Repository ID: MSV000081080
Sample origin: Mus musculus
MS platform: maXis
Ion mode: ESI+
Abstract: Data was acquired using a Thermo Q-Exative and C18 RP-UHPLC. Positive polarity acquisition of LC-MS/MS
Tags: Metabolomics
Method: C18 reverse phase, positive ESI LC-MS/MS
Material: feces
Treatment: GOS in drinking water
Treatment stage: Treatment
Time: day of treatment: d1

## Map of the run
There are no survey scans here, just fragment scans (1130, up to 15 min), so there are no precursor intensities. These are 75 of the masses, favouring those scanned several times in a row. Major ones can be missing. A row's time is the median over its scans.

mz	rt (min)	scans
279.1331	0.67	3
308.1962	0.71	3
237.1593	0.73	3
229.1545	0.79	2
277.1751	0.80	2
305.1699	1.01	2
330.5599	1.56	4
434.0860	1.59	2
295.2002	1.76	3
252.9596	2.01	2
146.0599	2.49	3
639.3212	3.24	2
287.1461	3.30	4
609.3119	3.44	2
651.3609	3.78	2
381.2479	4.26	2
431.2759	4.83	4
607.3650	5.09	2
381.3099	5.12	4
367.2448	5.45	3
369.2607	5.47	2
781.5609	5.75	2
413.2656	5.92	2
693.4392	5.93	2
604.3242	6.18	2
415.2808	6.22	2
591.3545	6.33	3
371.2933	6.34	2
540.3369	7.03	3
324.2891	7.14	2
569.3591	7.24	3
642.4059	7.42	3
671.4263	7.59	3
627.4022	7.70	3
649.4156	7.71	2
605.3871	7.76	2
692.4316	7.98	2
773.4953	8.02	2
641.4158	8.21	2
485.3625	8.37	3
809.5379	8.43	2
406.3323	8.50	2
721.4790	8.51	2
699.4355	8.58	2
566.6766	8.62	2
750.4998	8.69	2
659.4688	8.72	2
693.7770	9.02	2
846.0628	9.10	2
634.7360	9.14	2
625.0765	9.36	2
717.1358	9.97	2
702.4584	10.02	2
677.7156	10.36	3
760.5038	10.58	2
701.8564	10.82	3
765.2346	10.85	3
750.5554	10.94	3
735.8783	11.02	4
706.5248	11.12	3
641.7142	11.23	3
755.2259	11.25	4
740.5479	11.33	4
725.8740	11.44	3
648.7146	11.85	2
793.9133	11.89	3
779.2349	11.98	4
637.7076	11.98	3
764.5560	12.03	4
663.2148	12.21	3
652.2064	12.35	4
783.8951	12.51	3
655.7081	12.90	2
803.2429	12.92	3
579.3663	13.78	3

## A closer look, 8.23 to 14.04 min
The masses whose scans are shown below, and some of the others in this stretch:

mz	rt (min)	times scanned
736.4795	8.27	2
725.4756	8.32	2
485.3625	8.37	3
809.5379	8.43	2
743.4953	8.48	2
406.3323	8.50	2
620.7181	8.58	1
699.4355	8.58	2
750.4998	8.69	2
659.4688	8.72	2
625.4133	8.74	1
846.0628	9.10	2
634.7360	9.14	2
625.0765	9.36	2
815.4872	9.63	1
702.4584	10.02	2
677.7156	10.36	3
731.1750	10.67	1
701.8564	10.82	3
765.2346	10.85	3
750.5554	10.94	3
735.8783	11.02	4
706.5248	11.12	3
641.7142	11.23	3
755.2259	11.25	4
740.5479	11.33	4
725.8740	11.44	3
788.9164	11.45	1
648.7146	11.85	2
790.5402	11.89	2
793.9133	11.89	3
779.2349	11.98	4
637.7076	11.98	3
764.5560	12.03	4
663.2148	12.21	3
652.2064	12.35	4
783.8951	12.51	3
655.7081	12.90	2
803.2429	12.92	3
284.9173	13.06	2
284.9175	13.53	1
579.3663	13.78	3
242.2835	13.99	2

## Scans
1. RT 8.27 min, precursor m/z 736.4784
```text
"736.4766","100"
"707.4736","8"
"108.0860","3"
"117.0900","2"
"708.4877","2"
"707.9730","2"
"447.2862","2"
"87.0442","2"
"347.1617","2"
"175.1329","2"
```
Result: By mass alone: 87.0442 C4H7O2+. No confident formula. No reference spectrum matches.

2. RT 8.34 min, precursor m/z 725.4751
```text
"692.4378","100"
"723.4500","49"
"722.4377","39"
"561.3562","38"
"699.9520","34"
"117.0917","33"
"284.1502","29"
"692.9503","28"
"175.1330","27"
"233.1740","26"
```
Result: By mass alone: 117.0917 C6H13O2+. No confident formula. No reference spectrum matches.

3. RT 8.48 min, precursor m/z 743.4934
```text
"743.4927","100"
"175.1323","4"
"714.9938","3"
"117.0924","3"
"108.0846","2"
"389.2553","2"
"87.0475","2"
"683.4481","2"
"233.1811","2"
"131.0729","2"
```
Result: No confident formula. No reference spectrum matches.

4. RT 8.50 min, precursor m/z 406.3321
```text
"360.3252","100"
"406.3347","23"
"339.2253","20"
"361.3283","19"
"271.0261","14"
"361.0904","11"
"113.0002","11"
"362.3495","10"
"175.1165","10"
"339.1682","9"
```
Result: Best ion formula, uncertain: C25H44NO3+.
Assigned peaks:
406.3347 precursor
360.3252 C24H42NO+ (CH2O2 lost)

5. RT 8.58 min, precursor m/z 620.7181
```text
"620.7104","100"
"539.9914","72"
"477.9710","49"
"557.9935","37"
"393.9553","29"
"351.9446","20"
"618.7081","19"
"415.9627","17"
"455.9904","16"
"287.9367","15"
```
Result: Reads as inorganic or metal-containing ion. A better scan would help confirm this.

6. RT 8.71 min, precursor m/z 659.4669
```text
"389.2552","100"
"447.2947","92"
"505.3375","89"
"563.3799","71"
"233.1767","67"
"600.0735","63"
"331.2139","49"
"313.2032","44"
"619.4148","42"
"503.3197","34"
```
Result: No confident formula. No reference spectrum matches.

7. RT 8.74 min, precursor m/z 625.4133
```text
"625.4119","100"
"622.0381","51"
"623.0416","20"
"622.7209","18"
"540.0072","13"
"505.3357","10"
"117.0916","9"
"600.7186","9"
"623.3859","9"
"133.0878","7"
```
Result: By mass alone: 117.0916 C6H13O2+. No confident formula. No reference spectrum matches.

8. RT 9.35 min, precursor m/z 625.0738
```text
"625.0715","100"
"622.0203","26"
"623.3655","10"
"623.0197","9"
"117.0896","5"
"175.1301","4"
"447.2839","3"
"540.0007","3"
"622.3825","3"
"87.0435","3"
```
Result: By mass alone: 87.0435 C4H7O2+. No confident formula. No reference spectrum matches.

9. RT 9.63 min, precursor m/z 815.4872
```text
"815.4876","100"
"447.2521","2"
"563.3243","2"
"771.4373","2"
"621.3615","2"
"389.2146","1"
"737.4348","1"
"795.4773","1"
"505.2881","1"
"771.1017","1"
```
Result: Precursor loses HF to 795.4773, C6H6 to 737.4348. No confident formula. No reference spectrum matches.

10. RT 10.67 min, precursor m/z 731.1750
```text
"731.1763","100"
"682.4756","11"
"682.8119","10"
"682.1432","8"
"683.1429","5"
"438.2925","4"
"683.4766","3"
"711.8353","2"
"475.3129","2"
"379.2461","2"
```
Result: Best ion formula, uncertain: C32H36NaO18+. A better scan would help confirm this.

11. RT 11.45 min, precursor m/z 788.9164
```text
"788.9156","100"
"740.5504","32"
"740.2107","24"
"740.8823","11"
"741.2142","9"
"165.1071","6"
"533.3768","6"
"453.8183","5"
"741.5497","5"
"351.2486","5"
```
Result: No confident formula. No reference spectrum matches.

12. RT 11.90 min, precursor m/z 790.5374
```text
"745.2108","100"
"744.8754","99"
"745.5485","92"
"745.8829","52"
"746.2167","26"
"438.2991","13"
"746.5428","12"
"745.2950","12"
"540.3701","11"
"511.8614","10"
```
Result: Precursor loses CO2 to 746.5428. No confident formula. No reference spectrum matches.

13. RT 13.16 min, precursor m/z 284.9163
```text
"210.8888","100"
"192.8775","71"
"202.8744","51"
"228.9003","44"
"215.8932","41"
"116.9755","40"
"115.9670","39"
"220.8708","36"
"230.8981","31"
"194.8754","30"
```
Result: Reads as inorganic or metal-containing ion. A better scan would help confirm this.

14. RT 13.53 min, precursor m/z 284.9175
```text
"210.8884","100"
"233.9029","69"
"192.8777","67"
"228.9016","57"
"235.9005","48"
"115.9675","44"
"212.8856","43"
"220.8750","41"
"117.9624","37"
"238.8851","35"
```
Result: Reads as inorganic or metal-containing ion. A better scan would help confirm this.

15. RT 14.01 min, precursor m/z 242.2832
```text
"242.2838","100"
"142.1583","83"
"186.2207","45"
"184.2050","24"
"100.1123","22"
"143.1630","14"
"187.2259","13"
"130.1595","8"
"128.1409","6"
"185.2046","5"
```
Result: [M]+ of C16H36N, probably Tetrabutylammonium, CCCC[N+](CCCC)(CCCC)CCCC. Likely class: Organonitrogen compounds.
Assigned peaks:
242.2838 precursor
186.2207 C12H28N+ (C4H8 lost)
184.2050 C12H26N+ (C4H10 lost)
142.1583 C9H20N+
130.1595 C8H20N+
100.1123 C6H14N+
Candidates for C16H36N [M]+, with the chance of each:
Tetrabutylammonium, CCCC[N+](CCCC)(CCCC)CCCC (0.80)
not listed (0.20)

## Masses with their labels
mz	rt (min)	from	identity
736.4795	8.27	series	probably an ethoxylated polymer, in a series with steps of C2H4O
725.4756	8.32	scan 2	unlabelled
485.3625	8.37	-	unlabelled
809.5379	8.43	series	probably an ethoxylated polymer, in a series with steps of C2H4O
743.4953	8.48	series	probably an ethoxylated polymer, in a series with steps of C2H4O
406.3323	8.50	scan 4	tentatively C25H44NO3+
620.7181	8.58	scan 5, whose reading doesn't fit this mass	unlabelled
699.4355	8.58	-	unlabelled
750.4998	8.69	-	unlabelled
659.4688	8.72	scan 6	unlabelled
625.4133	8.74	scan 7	unlabelled
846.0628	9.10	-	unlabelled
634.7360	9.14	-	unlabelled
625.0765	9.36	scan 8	unlabelled
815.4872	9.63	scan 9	unlabelled
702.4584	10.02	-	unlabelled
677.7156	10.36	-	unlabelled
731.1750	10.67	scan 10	tentatively C32H36NaO18+
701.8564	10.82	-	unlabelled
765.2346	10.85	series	probably an ethoxylated polymer, in a series with steps of C2H4O
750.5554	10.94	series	probably an ethoxylated polymer, in a series with steps of C2H4O
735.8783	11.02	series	probably an ethoxylated polymer, in a series with steps of C2H4O
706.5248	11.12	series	probably an ethoxylated polymer, in a series with steps of C2H4O
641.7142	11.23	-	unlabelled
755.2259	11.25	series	probably an ethoxylated polymer, in a series with steps of C2H4O
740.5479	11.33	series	probably an ethoxylated polymer, in a series with steps of C2H4O
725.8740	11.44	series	probably an ethoxylated polymer, in a series with steps of C2H4O
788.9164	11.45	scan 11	unlabelled
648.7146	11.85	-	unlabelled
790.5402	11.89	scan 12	unlabelled
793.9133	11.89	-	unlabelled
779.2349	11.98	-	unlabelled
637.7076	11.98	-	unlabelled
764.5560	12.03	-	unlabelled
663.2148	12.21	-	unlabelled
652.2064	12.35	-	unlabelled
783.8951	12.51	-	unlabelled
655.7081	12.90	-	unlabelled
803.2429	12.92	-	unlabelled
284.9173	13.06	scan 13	probably an inorganic or metal-containing ion
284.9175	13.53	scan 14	probably an inorganic or metal-containing ion
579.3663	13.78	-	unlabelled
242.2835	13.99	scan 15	likely Tetrabutylammonium, C16H36N [M]+, usually a lab contaminant